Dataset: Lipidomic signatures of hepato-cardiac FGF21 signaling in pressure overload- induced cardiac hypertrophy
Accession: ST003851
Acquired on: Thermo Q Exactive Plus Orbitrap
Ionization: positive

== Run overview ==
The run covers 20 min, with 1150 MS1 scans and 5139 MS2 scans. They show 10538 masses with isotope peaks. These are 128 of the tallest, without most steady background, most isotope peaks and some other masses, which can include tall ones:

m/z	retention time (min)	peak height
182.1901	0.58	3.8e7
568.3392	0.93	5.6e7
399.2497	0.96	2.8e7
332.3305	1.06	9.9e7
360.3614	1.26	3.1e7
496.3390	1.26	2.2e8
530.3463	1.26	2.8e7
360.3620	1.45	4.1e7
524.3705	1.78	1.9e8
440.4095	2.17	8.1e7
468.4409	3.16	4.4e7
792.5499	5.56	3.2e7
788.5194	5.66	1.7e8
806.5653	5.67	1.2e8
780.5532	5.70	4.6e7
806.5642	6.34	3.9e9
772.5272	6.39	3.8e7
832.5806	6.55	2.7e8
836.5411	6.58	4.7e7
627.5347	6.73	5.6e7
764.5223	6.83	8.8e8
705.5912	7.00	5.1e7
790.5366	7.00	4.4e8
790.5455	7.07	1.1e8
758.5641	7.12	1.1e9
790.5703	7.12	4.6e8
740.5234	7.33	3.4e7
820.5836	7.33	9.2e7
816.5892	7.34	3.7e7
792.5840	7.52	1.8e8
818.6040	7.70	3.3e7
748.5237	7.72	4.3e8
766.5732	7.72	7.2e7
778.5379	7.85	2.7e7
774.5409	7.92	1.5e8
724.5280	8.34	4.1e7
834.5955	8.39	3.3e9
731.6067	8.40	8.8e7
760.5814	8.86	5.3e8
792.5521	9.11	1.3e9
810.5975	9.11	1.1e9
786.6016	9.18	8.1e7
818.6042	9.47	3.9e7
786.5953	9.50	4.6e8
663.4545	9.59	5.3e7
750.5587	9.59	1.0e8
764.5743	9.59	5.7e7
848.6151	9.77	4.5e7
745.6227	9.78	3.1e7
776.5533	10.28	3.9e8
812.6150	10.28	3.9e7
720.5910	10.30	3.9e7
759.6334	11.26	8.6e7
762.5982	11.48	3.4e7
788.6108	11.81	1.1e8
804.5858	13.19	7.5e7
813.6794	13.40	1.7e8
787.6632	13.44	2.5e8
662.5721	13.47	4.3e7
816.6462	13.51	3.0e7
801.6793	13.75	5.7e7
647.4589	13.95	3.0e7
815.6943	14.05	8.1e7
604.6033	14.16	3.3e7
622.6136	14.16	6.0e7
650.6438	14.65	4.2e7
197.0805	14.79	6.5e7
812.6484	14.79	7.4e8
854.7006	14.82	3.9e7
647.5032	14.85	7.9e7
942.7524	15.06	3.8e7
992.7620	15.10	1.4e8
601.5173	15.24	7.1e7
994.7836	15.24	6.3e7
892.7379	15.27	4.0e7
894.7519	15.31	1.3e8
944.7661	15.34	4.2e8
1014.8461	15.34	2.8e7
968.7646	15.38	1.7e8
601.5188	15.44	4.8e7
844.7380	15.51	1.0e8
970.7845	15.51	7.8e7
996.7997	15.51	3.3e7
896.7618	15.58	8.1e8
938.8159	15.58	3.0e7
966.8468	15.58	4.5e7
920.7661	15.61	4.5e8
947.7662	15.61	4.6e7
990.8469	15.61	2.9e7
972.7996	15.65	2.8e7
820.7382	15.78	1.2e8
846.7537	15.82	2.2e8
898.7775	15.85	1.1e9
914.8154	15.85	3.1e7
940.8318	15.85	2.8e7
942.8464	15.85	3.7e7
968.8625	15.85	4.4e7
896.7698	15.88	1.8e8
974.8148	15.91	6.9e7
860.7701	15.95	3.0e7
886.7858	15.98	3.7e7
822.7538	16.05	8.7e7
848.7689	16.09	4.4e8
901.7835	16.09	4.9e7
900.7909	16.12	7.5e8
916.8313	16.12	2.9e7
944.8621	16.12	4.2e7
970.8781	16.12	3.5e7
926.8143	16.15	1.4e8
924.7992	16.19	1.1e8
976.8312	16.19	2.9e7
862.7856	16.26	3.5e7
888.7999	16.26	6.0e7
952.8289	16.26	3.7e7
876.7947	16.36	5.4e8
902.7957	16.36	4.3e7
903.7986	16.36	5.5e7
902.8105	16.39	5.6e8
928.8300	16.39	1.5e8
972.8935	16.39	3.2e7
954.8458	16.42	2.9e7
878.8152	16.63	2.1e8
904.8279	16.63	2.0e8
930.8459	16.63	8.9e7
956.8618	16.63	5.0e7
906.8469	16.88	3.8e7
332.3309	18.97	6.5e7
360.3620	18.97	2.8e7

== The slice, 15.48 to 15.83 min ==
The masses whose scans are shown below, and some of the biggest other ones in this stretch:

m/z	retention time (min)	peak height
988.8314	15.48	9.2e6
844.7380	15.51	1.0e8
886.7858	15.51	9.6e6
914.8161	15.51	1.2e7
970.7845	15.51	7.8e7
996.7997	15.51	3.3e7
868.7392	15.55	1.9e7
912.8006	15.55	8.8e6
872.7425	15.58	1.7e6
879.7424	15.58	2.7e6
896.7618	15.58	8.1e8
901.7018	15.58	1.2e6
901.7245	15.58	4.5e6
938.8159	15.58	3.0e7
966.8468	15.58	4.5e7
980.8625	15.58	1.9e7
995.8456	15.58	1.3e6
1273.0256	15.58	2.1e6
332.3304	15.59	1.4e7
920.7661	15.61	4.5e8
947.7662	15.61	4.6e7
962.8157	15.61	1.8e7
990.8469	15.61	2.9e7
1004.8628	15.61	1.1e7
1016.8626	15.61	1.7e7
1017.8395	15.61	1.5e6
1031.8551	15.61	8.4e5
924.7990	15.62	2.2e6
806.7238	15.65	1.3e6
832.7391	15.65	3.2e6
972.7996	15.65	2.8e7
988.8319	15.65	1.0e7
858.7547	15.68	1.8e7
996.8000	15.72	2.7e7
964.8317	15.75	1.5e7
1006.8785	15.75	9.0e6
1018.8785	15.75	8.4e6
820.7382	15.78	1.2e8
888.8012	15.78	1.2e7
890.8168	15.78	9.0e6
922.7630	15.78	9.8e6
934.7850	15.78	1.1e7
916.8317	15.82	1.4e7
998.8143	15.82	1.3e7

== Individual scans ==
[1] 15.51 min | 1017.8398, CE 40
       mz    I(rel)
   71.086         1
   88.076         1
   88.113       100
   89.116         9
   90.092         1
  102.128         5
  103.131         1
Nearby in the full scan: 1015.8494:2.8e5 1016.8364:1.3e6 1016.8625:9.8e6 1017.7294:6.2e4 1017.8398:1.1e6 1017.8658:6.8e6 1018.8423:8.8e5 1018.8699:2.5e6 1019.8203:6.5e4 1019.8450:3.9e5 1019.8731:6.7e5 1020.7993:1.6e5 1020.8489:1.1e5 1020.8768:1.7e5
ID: By mass alone: 102.128 C6H16N+, 88.113 C5H14N+. The spectrum may be mixed.

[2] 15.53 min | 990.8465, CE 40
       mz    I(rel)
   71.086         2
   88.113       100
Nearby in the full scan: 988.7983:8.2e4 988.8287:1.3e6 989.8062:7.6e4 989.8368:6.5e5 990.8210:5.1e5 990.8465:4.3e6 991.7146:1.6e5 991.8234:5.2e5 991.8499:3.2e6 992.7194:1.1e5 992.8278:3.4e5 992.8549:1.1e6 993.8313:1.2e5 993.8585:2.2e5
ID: Best ion formula, uncertain: C64H112NO6+.

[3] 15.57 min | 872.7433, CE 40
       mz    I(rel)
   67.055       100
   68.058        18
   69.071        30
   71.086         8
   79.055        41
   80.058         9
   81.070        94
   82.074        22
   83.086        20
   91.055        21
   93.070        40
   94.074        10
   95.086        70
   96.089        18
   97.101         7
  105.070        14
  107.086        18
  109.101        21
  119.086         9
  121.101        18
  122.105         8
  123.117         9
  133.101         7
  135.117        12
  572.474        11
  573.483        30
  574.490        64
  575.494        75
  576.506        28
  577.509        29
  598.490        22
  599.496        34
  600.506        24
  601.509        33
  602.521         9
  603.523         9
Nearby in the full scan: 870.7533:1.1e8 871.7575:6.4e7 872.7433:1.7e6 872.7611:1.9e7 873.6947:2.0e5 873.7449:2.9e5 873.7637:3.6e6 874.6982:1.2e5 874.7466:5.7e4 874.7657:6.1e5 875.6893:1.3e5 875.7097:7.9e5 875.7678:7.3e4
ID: By mass alone: 135.117 C10H15+, 133.101 C10H13+, 123.117 C9H15+, 121.101 C9H13+, 119.086 C9H11+, 109.101 C8H13+, 107.086 C8H11+, 105.070 C8H9+, 97.101 C7H13+, 95.086 C7H11+, 93.070 C7H9+, 91.055 C7H7+, 83.086 C6H11+, 81.070 C6H9+, 79.055 C6H7+, 71.086 C5H11+, 69.071 C5H9+, 67.055 C5H7+. Possible markers: 91.055 (benzyl or tropylium). The spectrum may be mixed.

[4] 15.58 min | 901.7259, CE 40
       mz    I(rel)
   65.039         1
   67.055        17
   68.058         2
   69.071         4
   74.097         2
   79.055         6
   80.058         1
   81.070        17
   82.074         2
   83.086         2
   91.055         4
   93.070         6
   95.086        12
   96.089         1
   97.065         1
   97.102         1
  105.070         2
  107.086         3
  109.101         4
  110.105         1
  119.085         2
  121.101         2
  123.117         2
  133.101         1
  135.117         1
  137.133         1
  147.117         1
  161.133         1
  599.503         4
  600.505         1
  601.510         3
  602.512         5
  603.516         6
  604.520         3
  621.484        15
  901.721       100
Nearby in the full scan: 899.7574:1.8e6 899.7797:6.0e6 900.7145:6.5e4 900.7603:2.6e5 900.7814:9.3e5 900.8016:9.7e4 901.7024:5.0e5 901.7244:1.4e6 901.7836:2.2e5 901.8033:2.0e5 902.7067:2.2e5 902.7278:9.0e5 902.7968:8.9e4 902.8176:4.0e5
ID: By mass alone: 147.117 C11H15+, 135.117 C10H15+, 133.101 C10H13+, 123.117 C9H15+, 121.101 C9H13+, 119.085 C9H11+, 109.101 C8H13+, 107.086 C8H11+, 105.070 C8H9+, 97.102 C7H13+, 95.086 C7H11+, 93.070 C7H9+, 91.055 C7H7+, 83.086 C6H11+, 81.070 C6H9+, 79.055 C6H7+, 74.097 C4H12N+, 69.071 C5H9+, 67.055 C5H7+, 65.039 C5H5+. Possible markers: 91.055 (benzyl or tropylium).

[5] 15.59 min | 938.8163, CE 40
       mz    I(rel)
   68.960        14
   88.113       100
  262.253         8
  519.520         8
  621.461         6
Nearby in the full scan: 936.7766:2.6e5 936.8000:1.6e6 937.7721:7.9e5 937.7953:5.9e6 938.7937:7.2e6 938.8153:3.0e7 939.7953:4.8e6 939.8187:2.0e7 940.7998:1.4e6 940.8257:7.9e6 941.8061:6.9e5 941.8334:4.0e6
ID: Ion formula C60H108NO6+; adduct and structure open.
Peaks:
- 262.253 C18H32N+

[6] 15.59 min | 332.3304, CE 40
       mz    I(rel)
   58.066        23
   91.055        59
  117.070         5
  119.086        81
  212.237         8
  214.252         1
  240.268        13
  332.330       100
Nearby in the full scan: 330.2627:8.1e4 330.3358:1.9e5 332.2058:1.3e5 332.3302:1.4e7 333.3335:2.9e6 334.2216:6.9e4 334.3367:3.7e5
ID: Best ion formula, uncertain: C23H42N+.
Peaks:
- 58.066 C3H8N+
- 91.055 C7H7+
- 117.070 C9H9+
- 119.086 C9H11+
- 212.237 C14H30N+
- 240.268 C16H34N+
- 332.330 C23H42N+ precursor
Ranked candidates for C23H42N [M]+:
- dodecyl-[(4-ethylphenyl)methyl]-dimethylazanium, CCCCCCCCCCCC[N+](C)(C)Cc1ccc(CC)cc1 (27%)
- Benzyl-dimethyl-tetradecylammonium, CCCCCCCCCCCCCC[N+](C)(C)Cc1ccccc1 (8%)
- dodecyl-dimethyl-(1-phenylpropan-2-yl)azanium, CCCCCCCCCCCC[N+](C)(C)C(C)Cc1ccccc1 (6%)
- not listed (59%)

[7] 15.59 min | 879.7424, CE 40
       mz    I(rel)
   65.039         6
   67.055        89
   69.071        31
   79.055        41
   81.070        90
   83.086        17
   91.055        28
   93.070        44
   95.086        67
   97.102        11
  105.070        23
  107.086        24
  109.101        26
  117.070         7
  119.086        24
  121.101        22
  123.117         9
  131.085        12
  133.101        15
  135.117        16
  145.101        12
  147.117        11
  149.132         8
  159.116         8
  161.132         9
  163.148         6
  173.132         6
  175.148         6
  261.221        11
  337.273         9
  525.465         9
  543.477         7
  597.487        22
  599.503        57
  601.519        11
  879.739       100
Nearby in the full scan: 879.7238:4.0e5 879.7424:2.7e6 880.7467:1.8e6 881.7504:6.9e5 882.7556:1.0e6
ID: By mass alone: 173.132 C13H17+, 161.132 C12H17+, 159.116 C12H15+, 149.132 C11H17+, 147.117 C11H15+, 145.101 C11H13+, 135.117 C10H15+, 133.101 C10H13+, 131.085 C10H11+, 123.117 C9H15+, 121.101 C9H13+, 119.086 C9H11+, 117.070 C9H9+, 109.101 C8H13+, 107.086 C8H11+, 105.070 C8H9+, 97.102 C7H13+, 95.086 C7H11+, 93.070 C7H9+, 91.055 C7H7+, 83.086 C6H11+, 81.070 C6H9+, 79.055 C6H7+, 69.071 C5H9+, 67.055 C5H7+, 65.039 C5H5+. Possible markers: 91.055 (benzyl or tropylium).

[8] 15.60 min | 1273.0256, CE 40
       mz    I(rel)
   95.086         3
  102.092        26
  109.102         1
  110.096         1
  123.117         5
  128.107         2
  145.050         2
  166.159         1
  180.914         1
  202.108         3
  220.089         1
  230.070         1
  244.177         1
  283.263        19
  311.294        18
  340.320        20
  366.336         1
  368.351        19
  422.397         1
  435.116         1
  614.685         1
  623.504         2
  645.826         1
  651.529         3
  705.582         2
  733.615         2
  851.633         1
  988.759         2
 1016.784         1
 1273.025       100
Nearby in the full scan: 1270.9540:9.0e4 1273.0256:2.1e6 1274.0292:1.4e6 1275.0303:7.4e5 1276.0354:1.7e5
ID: By mass alone: 166.159 C11H20N+, 123.117 C9H15+, 95.086 C7H11+.

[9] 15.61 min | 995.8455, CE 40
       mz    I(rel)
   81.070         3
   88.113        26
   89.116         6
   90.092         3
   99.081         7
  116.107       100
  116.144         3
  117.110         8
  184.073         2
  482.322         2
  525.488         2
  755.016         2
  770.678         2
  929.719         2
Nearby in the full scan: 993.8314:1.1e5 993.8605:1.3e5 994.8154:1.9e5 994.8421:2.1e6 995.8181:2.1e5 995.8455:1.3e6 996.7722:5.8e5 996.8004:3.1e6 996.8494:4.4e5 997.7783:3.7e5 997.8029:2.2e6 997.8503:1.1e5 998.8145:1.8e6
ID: By mass alone: 99.081 C6H11O+, 88.113 C5H14N+.

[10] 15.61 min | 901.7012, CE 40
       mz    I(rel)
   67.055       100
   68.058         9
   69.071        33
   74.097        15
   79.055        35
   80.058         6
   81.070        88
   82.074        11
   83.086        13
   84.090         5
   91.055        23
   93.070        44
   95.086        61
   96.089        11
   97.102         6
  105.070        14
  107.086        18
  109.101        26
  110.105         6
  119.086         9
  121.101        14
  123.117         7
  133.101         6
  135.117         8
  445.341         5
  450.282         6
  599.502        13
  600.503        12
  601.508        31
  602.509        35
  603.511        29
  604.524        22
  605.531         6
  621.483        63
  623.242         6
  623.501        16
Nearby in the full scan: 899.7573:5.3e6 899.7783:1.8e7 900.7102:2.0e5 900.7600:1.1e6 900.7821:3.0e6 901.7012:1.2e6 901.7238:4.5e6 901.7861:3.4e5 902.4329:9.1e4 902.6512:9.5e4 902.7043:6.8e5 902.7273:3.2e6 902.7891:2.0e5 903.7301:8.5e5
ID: By mass alone: 135.117 C10H15+, 133.101 C10H13+, 123.117 C9H15+, 121.101 C9H13+, 119.086 C9H11+, 109.101 C8H13+, 107.086 C8H11+, 105.070 C8H9+, 97.102 C7H13+, 95.086 C7H11+, 93.070 C7H9+, 91.055 C7H7+, 83.086 C6H11+, 81.070 C6H9+, 79.055 C6H7+, 74.097 C4H12N+, 69.071 C5H9+, 67.055 C5H7+. Possible markers: 91.055 (benzyl or tropylium). The spectrum may be mixed.

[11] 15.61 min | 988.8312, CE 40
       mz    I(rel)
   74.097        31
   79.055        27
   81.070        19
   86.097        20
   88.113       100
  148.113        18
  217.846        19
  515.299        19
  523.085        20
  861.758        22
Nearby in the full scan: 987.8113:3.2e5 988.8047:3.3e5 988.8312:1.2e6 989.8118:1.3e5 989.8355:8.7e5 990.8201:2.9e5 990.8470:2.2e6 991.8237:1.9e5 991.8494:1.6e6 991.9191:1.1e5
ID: Best ion formula, uncertain: C64H110NO6+.
Peaks:
- 79.055 C6H7+
- 81.070 C6H9+
- 861.758 C57H99NO4+•

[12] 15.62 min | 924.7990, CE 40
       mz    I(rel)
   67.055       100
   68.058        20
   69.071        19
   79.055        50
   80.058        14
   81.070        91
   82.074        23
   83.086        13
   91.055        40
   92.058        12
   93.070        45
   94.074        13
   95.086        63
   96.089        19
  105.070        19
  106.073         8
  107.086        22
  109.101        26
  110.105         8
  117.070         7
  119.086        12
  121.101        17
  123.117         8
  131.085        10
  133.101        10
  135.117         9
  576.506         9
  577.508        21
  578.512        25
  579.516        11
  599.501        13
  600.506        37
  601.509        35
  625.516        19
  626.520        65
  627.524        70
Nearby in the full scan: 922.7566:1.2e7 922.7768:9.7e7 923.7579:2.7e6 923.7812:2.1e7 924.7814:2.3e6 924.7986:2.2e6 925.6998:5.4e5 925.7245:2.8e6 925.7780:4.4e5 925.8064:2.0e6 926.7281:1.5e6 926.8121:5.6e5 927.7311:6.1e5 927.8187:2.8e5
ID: Ion formula C59H106NO6+; adduct and structure open.
Peaks:
- 67.055 C5H7+
- 69.071 C5H9+
- 79.055 C6H7+
- 81.070 C6H9+
- 83.086 C6H11+
- 91.055 C7H7+
- 93.070 C7H9+
- 95.086 C7H11+
- 105.070 C8H9+
- 107.086 C8H11+
- 109.101 C8H13+
- 117.070 C9H9+
- 119.086 C9H11+
- 121.101 C9H13+
- 123.117 C9H15+
- 131.085 C10H11+
- 133.101 C10H13+
- 135.117 C10H15+
- 577.508 C36H67NO4+•
- 601.509 C38H67NO4+•
- 627.524 C40H69NO4+•

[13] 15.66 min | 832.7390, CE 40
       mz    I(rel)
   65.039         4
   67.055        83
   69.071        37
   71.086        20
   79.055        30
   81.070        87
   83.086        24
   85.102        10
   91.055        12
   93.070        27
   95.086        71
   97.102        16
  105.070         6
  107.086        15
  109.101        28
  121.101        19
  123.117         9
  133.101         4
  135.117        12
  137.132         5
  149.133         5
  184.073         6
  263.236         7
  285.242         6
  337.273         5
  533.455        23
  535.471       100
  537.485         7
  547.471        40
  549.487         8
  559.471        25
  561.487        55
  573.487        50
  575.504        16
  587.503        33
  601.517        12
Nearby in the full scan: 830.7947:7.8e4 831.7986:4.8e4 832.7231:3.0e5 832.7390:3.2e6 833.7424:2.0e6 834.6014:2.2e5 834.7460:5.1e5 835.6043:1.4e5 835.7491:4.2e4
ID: Lipid: TG 49:3 (C52H94O6, [M+NH4]+). Only the total of carbons and double bonds is known.
Peaks:
- 65.039 C5H5+
- 67.055 C5H7+
- 69.071 C5H9+
- 71.086 C5H11+
- 79.055 C6H7+
- 81.070 C6H9+
- 83.086 C6H11+
- 85.102 C6H13+
- 91.055 C7H7+
- 93.070 C7H9+
- 95.086 C7H11+
- 97.102 C7H13+
- 105.070 C8H9+
- 107.086 C8H11+
- 109.101 C8H13+
- 121.101 C9H13+
- 123.117 C9H15+
- 133.101 C10H13+
- 135.117 C10H15+
- 137.132 C10H17+
- 149.133 C11H17+
- 285.242 C17H33O3+
- 533.455 C34H61O4+
- 535.471 C34H63O4+
- 547.471 C35H63O4+
- 549.487 C35H65O4+
- 559.471 C36H63O4+
- 561.487 C36H65O4+
- 573.487 C37H65O4+
- 575.504 C37H67O4+
- 587.503 C38H67O4+

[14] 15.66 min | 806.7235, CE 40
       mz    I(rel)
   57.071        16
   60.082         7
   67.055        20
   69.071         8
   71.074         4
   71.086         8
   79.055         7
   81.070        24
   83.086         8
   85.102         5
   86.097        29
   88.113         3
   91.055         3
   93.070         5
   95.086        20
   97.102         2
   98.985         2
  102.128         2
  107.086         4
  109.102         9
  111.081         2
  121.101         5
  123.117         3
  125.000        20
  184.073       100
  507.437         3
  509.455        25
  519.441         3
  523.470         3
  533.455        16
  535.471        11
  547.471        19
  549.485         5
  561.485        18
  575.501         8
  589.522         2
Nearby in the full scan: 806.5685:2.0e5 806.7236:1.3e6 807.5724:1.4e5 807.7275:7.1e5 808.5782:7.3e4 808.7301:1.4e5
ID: Formula only (level 4): ion C50H96NO6+; adduct uncertain.
Peaks:
- 57.071 C4H9+
- 60.082 C3H10N+
- 67.055 C5H7+
- 69.071 C5H9+
- 71.086 C5H11+
- 79.055 C6H7+
- 81.070 C6H9+
- 83.086 C6H11+
- 85.102 C6H13+
- 86.097 C5H12N+
- 93.070 C7H9+
- 95.086 C7H11+
- 109.102 C8H13+
- 121.101 C9H13+
- 533.455 C34H61O4+
- 535.471 C34H63O4+
- 547.471 C35H63O4+

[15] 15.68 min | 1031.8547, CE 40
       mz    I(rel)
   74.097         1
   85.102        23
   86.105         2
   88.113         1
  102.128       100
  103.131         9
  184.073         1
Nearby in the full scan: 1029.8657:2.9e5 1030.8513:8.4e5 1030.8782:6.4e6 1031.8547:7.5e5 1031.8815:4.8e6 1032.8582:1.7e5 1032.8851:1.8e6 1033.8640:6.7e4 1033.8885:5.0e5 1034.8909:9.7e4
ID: By mass alone: 102.128 C6H16N+, 85.102 C6H13+. The spectrum may be mixed.

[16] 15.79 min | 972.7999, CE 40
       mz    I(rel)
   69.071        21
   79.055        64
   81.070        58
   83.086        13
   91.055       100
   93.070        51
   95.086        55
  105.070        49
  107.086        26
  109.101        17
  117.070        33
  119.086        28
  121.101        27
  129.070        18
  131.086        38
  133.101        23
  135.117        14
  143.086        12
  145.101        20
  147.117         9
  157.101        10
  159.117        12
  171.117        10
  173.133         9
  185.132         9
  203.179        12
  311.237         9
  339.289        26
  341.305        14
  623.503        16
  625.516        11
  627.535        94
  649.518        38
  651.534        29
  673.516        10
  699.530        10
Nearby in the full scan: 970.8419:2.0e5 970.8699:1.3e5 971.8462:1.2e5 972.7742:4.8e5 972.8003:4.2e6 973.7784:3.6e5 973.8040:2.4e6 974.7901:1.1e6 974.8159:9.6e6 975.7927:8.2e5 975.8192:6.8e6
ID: Level 3: TG 60:10 | C63H102O6 | [M+NH4]+.
Peaks:
- 69.071 C5H9+
- 79.055 C6H7+
- 81.070 C6H9+
- 83.086 C6H11+
- 91.055 C7H7+
- 93.070 C7H9+
- 95.086 C7H11+
- 105.070 C8H9+
- 107.086 C8H11+
- 109.101 C8H13+
- 117.070 C9H9+
- 119.086 C9H11+
- 121.101 C9H13+
- 129.070 C10H9+
- 131.086 C10H11+
- 133.101 C10H13+
- 135.117 C10H15+
- 143.086 C11H11+
- 145.101 C11H13+
- 147.117 C11H15+
- 157.101 C12H13+
- 159.117 C12H15+
- 171.117 C13H15+
- 173.133 C13H17+
- 185.132 C14H17+
- 203.179 C15H23+
- 311.237 C22H31O+
- 339.289 C21H39O3+
- 341.305 C21H41O3+
- 623.503 C41H67O4+
- 627.535 C41H71O4+
- 649.518 C43H69O4+
- 651.534 C43H71O4+

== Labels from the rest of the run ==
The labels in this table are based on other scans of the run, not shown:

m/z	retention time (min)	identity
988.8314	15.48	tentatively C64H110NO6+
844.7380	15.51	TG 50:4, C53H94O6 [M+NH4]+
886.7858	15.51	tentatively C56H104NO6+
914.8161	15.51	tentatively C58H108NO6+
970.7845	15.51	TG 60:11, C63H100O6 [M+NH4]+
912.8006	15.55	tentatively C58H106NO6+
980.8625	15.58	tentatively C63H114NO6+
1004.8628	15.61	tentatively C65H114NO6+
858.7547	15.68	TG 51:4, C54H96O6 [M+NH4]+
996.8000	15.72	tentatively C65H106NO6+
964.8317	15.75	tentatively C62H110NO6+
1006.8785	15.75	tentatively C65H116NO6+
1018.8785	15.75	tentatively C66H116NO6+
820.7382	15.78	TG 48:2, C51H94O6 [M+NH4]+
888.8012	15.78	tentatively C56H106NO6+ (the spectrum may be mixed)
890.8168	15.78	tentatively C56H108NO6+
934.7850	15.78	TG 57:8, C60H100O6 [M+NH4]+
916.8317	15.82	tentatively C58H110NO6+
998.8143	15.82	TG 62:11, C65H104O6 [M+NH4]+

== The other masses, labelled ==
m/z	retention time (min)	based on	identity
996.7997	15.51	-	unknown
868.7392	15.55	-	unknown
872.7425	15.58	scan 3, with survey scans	probably an isotope peak of 870.7539
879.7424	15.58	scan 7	unknown
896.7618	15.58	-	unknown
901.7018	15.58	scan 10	unknown
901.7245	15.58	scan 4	unknown
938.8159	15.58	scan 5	C60H108NO6+
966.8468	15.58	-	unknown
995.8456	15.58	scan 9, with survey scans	probably an isotope peak of 994.8411
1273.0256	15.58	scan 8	unknown
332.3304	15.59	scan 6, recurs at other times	tentatively C23H42N+ (perhaps background, or a peak's tail)
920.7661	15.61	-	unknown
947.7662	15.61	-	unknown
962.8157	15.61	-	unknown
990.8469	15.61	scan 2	tentatively C64H112NO6+
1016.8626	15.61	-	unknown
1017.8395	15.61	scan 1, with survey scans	probably an isotope peak of 1016.8363
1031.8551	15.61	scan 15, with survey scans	probably an isotope peak of 1030.8514
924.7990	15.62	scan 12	C59H106NO6+
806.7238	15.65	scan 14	C50H96NO6+
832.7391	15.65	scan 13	TG 49:3, C52H94O6 [M+NH4]+
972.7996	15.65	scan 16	TG 60:10, C63H102O6 [M+NH4]+
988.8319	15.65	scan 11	tentatively C64H110NO6+
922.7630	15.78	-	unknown